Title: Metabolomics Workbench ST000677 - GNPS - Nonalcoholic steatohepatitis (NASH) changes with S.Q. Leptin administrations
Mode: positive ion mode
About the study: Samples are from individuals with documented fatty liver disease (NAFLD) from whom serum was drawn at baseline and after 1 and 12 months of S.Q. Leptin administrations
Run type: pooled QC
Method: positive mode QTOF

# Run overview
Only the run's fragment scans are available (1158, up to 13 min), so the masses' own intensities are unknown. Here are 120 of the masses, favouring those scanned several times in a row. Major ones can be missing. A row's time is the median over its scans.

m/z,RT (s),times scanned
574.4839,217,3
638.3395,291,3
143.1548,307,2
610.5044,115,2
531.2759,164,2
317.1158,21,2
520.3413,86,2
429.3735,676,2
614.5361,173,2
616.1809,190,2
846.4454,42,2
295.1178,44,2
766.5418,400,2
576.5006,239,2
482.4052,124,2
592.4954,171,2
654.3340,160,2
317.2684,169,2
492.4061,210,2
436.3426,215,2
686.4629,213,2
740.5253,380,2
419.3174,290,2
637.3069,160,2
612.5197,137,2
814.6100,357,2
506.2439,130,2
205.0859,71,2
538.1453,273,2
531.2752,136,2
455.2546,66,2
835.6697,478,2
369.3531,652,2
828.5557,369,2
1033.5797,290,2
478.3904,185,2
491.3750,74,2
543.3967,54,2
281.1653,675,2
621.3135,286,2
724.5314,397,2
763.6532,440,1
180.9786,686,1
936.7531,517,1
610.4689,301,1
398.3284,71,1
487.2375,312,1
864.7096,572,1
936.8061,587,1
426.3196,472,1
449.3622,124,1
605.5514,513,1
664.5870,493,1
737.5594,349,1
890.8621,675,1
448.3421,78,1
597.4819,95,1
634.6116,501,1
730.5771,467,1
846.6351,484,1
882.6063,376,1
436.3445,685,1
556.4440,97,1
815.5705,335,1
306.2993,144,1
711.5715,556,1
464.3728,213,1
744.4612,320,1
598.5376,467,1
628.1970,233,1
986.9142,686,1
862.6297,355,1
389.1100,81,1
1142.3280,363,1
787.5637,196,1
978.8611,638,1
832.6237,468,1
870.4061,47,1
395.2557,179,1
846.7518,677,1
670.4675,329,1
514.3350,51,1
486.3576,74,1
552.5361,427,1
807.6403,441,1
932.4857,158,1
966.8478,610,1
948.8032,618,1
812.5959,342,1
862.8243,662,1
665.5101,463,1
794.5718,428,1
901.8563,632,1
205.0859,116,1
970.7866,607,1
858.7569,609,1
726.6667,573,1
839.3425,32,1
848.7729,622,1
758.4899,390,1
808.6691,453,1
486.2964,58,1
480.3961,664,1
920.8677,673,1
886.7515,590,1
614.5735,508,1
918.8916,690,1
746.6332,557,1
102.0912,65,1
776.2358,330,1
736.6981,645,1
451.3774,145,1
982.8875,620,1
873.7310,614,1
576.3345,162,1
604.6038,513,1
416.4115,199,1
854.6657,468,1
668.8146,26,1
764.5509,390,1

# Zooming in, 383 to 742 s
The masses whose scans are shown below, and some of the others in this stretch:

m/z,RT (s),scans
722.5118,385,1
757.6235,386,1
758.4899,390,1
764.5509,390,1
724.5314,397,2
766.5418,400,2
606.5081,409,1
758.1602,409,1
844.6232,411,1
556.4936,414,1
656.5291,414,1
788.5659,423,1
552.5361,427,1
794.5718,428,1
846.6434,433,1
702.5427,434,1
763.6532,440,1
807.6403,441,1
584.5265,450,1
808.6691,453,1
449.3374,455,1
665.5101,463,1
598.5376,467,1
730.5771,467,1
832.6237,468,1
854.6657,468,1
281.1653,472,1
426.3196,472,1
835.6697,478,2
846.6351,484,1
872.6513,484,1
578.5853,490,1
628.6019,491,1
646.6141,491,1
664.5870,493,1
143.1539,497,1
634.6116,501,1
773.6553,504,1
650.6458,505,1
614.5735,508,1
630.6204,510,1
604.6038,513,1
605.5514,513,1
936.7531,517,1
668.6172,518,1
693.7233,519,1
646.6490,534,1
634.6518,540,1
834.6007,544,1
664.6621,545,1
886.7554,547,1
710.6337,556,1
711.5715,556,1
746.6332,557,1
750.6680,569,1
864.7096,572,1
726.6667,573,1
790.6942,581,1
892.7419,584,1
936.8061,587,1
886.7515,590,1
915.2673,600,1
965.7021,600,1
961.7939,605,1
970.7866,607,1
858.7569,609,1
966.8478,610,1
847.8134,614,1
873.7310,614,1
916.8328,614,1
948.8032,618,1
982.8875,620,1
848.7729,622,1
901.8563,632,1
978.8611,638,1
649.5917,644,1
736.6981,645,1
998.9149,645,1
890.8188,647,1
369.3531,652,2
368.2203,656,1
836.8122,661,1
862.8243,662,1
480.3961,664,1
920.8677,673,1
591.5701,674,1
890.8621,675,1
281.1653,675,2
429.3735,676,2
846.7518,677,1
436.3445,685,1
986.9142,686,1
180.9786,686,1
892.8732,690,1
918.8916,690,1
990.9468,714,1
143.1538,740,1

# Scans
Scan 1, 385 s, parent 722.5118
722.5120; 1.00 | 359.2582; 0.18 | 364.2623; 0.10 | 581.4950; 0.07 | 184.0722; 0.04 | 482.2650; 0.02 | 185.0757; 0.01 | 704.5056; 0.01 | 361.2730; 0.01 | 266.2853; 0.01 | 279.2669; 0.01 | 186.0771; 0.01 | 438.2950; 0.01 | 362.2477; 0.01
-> Composition C41H73NO7P+; not identified further. (p = 1.00).
Assigned peaks:
- m/z 722.5120 C41H73NO7P+ (precursor)
- m/z 482.2650 C25H41NO6P+
- m/z 361.2730 C23H37O3+
- m/z 359.2582 C23H35O3+
- m/z 279.2669 C19H35O+
- m/z 184.0722 C5H15NO4P+

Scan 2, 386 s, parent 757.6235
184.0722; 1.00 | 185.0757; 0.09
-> [M+H]+ of SM 38:2;O2, C43H85N2O6P. (p = 0.93).
Assigned peaks:
- m/z 184.0722 C5H15NO4P+

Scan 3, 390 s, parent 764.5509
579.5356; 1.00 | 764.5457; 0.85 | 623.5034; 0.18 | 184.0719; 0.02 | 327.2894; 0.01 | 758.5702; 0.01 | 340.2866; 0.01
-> Likely formula C40H78NO10P ([M+H]+, ion C40H79NO10P+). (p = 0.99). Class: Glycerophospholipids.
Assigned peaks:
- m/z 764.5457 C40H79NO10P+ (precursor)
- m/z 623.5034 C37H70NO4P+•
- m/z 579.5356 C37H71O4+

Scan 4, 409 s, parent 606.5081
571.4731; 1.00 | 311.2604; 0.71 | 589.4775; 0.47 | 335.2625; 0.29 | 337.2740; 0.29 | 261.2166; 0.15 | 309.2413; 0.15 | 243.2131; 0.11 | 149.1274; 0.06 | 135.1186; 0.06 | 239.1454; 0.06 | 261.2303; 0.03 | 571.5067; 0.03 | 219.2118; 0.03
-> Precursor ion composition C37H68NO5+; no structure assigned.
Assigned peaks:
- m/z 571.4731 C37H63O4+
- m/z 337.2740 C21H37O3+
- m/z 311.2604 C22H33N+•
- m/z 309.2413 C19H33O3+

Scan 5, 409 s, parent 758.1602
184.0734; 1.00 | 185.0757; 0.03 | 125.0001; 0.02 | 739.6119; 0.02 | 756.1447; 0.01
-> Not annotated.

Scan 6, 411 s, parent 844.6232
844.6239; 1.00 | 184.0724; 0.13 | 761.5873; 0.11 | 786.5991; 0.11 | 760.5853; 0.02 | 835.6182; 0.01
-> Lipid: PC O-42:8 (C50H86NO7P, [M+H]+).
Assigned peaks:
- m/z 844.6239 C50H87NO7P+ (precursor)
- m/z 761.5873 C49H80NO3P+•
- m/z 184.0724 C5H15NO4P+

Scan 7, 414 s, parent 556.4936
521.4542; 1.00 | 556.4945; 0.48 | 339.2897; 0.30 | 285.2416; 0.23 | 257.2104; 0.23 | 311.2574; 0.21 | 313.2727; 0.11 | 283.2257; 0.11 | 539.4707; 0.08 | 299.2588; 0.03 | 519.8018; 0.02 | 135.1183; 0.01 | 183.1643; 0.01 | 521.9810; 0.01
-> [M+NH4]+ of DG 30:1, C33H62O5 (rule-based lipid annotation).
Assigned peaks:
- m/z 556.4945 C33H66NO5+ (precursor)
- m/z 521.4542 C33H61O4+
- m/z 339.2897 C21H39O3+
- m/z 313.2727 C19H37O3+
- m/z 311.2574 C19H35O3+
- m/z 285.2416 C17H33O3+
- m/z 283.2257 C17H31O3+
- m/z 257.2104 C15H29O3+

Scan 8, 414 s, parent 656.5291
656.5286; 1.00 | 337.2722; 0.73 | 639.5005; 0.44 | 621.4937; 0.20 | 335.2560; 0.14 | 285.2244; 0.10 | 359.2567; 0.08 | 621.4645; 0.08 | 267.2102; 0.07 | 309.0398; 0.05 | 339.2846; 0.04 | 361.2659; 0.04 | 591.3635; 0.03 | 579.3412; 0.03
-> Neutral losses: NH3 to 639.5005.

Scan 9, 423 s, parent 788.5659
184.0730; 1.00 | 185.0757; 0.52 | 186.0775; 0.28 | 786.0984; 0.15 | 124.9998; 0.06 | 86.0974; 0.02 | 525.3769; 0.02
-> Level 3: PC O-38:8 | C46H78NO7P | [M+H]+.
Assigned peaks:
- m/z 184.0730 C5H15NO4P+
- m/z 124.9998 C2H6O4P+

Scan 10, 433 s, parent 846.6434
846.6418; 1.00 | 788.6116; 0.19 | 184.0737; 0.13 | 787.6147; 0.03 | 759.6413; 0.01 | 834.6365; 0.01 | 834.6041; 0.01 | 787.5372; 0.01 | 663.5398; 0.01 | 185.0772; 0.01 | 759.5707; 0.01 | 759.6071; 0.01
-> Level 3: PC O-42:7 | C50H88NO7P | [M+H]+.
Assigned peaks:
- m/z 846.6418 C50H89NO7P+ (precursor)
- m/z 759.6413 C48H88O4P+
- m/z 184.0737 C5H15NO4P+

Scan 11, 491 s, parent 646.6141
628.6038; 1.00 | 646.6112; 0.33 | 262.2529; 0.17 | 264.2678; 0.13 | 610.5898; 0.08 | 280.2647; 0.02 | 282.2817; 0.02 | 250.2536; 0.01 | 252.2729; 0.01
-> Composition C42H80NO3+; not identified further. (p = 0.99). Class: Sphingolipids.
Assigned peaks:
- m/z 646.6112 C42H80NO3+ (precursor)
- m/z 628.6038 C42H78NO2+
- m/z 610.5898 C42H76NO+
- m/z 264.2678 C18H34N+
- m/z 262.2529 C18H32N+

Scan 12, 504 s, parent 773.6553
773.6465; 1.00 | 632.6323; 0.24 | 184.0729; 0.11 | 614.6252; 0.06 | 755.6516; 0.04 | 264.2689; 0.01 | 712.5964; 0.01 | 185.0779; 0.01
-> Composition C44H90N2O6P+; not identified further. (p = 1.00). Class: Organic phosphoric acids and derivatives.
Assigned peaks:
- m/z 773.6465 C44H90N2O6P+ (precursor)
- m/z 632.6323 C42H82NO2+
- m/z 614.6252 C42H80NO+
- m/z 264.2689 C18H34N+
- m/z 184.0729 C5H15NO4P+

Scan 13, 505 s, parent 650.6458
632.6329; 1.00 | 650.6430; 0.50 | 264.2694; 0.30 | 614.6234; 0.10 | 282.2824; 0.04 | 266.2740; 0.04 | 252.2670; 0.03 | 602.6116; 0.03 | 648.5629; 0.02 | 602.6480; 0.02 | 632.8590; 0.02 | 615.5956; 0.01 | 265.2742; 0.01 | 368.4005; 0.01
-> Likely formula C42H83NO3 ([M+H]+, ion C42H84NO3+). (p = 0.99). Class: Sphingolipids.
Assigned peaks:
- m/z 650.6430 C42H84NO3+ (precursor)
- m/z 632.6329 C42H82NO2+
- m/z 614.6234 C42H80NO+
- m/z 264.2694 C18H34N+

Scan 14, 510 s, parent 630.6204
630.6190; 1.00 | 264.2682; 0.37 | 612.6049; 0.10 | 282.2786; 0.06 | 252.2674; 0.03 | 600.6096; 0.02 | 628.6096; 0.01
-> Composition C42H80NO2+; not identified further. (p = 1.00). Class: Sphingolipids.
Assigned peaks:
- m/z 630.6190 C42H80NO2+ (precursor)
- m/z 612.6049 C42H78NO+
- m/z 600.6096 C41H78NO+
- m/z 282.2786 C18H36NO+
- m/z 264.2682 C18H34N+
- m/z 252.2674 C17H34N+

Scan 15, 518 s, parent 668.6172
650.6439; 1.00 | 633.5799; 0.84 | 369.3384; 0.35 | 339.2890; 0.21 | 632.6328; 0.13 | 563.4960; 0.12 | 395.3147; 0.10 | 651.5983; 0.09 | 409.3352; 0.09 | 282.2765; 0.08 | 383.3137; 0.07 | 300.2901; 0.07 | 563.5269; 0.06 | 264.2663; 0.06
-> [M+NH4]+ of DG 18:1_20:0, C41H78O5 (rule-based lipid annotation). Double-bond positions are not determined.
Assigned peaks:
- m/z 633.5799 C41H77O4+
- m/z 383.3137 C23H43O4+
- m/z 339.2890 C21H39O3+
- m/z 300.2901 C18H38NO2+

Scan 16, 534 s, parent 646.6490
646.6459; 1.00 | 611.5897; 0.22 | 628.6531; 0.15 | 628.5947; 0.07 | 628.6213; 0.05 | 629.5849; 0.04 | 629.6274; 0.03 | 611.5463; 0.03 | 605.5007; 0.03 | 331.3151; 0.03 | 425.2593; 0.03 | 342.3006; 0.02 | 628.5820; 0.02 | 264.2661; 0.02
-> Likely inorganic or metal-containing ion. (p = 0.65)

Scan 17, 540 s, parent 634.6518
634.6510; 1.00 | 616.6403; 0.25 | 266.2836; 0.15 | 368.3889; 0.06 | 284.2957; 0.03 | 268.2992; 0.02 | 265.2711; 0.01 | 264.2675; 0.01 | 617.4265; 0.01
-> Composition C42H84NO2+; not identified further. (p = 1.00).
Assigned peaks:
- m/z 634.6510 C42H84NO2+ (precursor)
- m/z 616.6403 C42H82NO+
- m/z 368.3889 C24H50NO+
- m/z 284.2957 C18H38NO+
- m/z 268.2992 C18H38N+
- m/z 266.2836 C18H36N+

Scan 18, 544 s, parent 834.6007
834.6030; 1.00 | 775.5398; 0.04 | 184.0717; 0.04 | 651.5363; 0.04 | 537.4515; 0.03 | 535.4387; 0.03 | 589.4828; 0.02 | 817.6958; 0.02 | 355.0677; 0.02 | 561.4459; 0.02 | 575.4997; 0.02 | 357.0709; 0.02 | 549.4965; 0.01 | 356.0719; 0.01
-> Level 3: PC 40:6 | C48H84NO8P | [M+H]+.
Assigned peaks:
- m/z 834.6030 C48H85NO8P+ (precursor)
- m/z 589.4828 C37H65O5+
- m/z 575.4997 C37H67O4+
- m/z 549.4965 C32H70O4P+
- m/z 537.4515 C33H61O5+

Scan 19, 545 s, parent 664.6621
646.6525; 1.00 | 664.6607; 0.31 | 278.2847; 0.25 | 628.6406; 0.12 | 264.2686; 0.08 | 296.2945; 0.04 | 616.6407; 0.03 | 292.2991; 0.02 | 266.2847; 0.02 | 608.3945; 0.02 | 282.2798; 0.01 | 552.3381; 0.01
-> Composition C43H86NO3+; not identified further.

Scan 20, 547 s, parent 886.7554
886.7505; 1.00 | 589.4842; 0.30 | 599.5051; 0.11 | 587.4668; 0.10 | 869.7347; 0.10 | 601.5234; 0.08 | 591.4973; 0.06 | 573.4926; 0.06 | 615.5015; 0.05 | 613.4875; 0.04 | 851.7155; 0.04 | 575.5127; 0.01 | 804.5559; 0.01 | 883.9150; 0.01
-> Composition C55H100NO7+; not identified further. (p = 0.98). Class: Glycerolipids.
Assigned peaks:
- m/z 886.7505 C55H100NO7+ (precursor)
- m/z 599.5051 C39H67O4+
- m/z 591.4973 C37H67O5+
- m/z 589.4842 C37H65O5+
- m/z 587.4668 C37H63O5+

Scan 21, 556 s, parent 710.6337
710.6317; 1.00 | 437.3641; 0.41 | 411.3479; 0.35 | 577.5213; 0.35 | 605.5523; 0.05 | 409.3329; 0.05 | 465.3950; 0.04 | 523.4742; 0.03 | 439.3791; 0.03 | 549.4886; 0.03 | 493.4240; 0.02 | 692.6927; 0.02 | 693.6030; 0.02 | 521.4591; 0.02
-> Composition C43H84NO6+; not identified further. (p = 1.00). Class: Glycerolipids.
Assigned peaks:
- m/z 710.6317 C43H84NO6+ (precursor)
- m/z 693.6030 C43H81O6+
- m/z 577.5213 C40H67NO+•
- m/z 549.4886 C35H65O4+
- m/z 493.4240 C31H57O4+
- m/z 465.3950 C29H53O4+
- m/z 439.3791 C27H51O4+
- m/z 411.3479 C25H47O4+

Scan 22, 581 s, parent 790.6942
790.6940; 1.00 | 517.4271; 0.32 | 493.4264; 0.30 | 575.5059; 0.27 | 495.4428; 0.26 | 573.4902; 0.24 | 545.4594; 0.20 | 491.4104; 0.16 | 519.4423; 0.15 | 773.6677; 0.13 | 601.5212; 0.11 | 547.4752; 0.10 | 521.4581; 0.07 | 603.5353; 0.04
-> Level 3: TG 46:3 | C49H88O6 | [M+NH4]+. Sum composition; the individual chains are not resolved.
Assigned peaks:
- m/z 790.6940 C49H92NO6+ (precursor)
- m/z 773.6677 C49H89O6+
- m/z 603.5353 C39H71O4+
- m/z 521.4581 C33H61O4+
- m/z 519.4423 C33H59O4+
- m/z 493.4264 C31H57O4+
- m/z 491.4104 C31H55O4+

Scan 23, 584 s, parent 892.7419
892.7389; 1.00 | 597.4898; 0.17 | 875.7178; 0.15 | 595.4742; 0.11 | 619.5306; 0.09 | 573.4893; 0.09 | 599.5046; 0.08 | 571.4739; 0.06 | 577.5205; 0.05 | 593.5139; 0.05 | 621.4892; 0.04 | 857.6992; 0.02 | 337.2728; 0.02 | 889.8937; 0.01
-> Composition C57H98NO6+; not identified further. (p = 0.99). Class: Glycerolipids.
Assigned peaks:
- m/z 892.7389 C57H98NO6+ (precursor)
- m/z 857.6992 C57H93O5+
- m/z 621.4892 C41H65O4+
- m/z 593.5139 C37H69O5+
- m/z 337.2728 C21H37O3+

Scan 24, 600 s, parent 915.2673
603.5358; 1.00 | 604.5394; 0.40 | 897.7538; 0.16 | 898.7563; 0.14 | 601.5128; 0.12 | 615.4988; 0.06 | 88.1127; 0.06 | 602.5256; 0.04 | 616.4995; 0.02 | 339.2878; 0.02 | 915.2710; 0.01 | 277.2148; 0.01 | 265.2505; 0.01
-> Likely siloxane background ion. A better scan would help confirm this. (p = 0.93)

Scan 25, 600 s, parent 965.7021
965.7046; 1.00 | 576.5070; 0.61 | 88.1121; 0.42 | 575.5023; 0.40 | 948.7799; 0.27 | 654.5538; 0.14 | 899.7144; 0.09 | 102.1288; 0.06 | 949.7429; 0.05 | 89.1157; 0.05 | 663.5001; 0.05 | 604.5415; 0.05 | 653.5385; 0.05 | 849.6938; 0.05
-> Best ion formula, uncertain: C61H98KO6+.
Assigned peaks:
- m/z 965.7046 C61H98KO6+ (precursor)
- m/z 899.7144 C59H95O6+
- m/z 849.6938 C55H93O6+
- m/z 663.5001 C43H67O5+
- m/z 654.5538 C43H74O4+•
- m/z 653.5385 C45H74K+
- m/z 576.5070 C37H68O4+•
- m/z 575.5023 C37H67O4+

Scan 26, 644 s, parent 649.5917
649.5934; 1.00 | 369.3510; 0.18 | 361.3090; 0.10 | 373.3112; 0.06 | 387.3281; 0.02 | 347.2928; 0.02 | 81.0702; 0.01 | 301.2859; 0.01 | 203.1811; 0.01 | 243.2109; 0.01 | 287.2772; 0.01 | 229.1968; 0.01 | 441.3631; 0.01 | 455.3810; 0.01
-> Tentatively the lipid CE 18:2 (C45H76O2, [M+H]+). (p = 0.56).
Assigned peaks:
- m/z 649.5934 C45H77O2+ (precursor)
- m/z 373.3112 C25H41O2+
- m/z 369.3510 C27H45+
- m/z 361.3090 C24H41O2+
- m/z 347.2928 C23H39O2+
- m/z 243.2109 C18H27+
- m/z 81.0702 C6H9+

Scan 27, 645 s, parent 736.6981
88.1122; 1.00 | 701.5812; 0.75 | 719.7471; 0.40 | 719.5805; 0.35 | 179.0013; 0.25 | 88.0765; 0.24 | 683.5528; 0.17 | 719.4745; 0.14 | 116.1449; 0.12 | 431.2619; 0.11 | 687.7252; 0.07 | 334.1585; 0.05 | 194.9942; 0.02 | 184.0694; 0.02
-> Best ion formula, uncertain: C50H90NO2+. A better scan would help confirm this.

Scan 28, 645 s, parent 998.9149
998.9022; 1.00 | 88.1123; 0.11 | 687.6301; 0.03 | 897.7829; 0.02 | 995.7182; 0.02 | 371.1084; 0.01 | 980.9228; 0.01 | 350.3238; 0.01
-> Best ion formula, uncertain: C64H120NO6+. (p = 0.72).
Assigned peaks:
- m/z 998.9022 C64H120NO6+ (precursor)
- m/z 687.6301 C45H83O4+

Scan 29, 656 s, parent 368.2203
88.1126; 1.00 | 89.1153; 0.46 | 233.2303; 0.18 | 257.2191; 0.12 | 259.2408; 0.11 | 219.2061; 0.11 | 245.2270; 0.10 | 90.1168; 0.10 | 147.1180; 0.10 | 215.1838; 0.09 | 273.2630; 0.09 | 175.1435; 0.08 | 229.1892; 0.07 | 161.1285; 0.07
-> Fragments with one fitting formula: 88.1126 C5H14N+.

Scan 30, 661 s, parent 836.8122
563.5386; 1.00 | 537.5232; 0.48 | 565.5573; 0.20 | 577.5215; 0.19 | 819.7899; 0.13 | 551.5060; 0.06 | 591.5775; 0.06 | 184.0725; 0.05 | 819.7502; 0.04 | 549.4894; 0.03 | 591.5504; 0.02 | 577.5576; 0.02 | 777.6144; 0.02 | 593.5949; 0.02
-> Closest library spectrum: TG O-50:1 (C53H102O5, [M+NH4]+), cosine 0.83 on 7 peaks; too weak to name it.

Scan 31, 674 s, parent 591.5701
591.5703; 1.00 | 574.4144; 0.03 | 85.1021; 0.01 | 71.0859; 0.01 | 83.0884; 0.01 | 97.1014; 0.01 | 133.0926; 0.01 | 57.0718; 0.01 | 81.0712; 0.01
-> Fragments with one fitting formula: 97.1014 C7H13+, 71.0859 C5H11+.

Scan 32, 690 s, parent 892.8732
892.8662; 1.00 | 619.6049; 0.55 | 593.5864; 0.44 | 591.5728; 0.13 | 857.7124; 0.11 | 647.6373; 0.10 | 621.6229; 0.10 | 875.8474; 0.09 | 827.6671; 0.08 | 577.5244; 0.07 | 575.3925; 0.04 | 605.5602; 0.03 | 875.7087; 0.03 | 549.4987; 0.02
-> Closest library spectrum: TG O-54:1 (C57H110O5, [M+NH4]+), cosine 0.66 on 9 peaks; too weak to name it.

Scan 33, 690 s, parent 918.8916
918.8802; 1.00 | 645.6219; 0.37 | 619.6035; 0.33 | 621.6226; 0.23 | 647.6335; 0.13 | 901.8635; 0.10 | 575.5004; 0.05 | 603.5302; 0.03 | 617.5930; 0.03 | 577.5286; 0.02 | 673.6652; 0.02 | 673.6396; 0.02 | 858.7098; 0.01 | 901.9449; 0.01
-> Composition C59H116NO5+; not identified further. A better scan would help confirm this.

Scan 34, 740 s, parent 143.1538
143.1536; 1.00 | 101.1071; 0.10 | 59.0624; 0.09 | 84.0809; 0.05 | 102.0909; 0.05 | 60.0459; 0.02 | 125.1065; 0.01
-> Likely formula C8H18N2 ([M+H]+, ion C8H19N2+).

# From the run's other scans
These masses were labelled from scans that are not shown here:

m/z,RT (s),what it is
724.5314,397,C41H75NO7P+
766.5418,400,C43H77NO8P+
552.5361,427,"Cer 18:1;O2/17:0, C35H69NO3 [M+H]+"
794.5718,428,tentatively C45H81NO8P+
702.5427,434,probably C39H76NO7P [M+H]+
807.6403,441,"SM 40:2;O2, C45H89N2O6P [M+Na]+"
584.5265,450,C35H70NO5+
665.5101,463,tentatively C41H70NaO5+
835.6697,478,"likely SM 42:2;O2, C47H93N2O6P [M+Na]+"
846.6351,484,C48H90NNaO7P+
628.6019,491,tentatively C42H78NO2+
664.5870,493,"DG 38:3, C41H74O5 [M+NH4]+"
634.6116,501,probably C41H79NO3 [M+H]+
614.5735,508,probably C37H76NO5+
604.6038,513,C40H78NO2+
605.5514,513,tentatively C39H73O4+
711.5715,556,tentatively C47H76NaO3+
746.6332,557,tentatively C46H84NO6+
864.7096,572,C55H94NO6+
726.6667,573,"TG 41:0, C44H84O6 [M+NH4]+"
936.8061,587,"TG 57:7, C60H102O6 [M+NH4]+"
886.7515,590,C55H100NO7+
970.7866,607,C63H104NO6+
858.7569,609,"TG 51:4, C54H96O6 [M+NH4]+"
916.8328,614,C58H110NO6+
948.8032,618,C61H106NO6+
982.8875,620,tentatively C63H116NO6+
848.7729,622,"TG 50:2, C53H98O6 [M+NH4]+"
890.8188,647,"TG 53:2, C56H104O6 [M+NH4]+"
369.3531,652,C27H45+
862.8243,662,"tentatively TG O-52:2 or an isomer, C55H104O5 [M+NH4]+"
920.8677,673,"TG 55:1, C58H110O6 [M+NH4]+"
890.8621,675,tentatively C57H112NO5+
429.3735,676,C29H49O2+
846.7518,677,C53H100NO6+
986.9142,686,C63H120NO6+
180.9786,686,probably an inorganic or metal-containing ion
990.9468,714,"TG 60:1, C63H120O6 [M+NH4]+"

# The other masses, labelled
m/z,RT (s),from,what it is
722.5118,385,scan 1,C41H73NO7P+
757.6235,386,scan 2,"SM 38:2;O2, C43H85N2O6P [M+H]+"
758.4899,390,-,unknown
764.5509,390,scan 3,probably C40H78NO10P [M+H]+
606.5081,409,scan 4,C37H68NO5+
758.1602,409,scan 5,unknown
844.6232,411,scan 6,"PC O-42:8, C50H86NO7P [M+H]+"
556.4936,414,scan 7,"DG 30:1, C33H62O5 [M+NH4]+"
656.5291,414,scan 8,unknown
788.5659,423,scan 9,"PC O-38:8, C46H78NO7P [M+H]+"
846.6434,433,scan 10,"PC O-42:7, C50H88NO7P [M+H]+"
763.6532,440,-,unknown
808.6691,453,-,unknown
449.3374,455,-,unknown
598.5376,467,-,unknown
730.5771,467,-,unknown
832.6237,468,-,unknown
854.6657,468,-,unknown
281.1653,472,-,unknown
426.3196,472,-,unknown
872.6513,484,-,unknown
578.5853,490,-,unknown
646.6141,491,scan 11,C42H80NO3+
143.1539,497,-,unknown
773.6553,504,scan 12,C44H90N2O6P+
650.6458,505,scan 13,probably C42H83NO3 [M+H]+
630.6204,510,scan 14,C42H80NO2+
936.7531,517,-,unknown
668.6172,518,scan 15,"DG 18:1_20:0, C41H78O5 [M+NH4]+"
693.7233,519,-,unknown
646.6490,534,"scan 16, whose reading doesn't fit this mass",unknown
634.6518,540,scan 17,C42H84NO2+
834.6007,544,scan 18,"PC 40:6, C48H84NO8P [M+H]+"
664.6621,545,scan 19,probably C43H86NO3+
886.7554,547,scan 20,C55H100NO7+
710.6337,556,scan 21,C43H84NO6+
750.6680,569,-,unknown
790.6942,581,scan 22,"TG 46:3, C49H88O6 [M+NH4]+"
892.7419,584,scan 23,C57H98NO6+
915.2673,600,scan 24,probably a siloxane background ion
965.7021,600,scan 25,tentatively C61H98KO6+
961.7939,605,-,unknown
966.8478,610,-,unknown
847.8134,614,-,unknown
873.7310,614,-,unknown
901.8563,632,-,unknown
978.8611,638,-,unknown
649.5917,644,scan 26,"tentatively CE 18:2, C45H76O2 [M+H]+"
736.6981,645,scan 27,tentatively C50H90NO2+
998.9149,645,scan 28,tentatively C64H120NO6+
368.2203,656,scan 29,unknown
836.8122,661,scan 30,unknown
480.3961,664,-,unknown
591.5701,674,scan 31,unknown
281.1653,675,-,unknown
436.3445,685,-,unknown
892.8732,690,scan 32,unknown
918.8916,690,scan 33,probably C59H116NO5+
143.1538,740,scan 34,probably C8H18N2 [M+H]+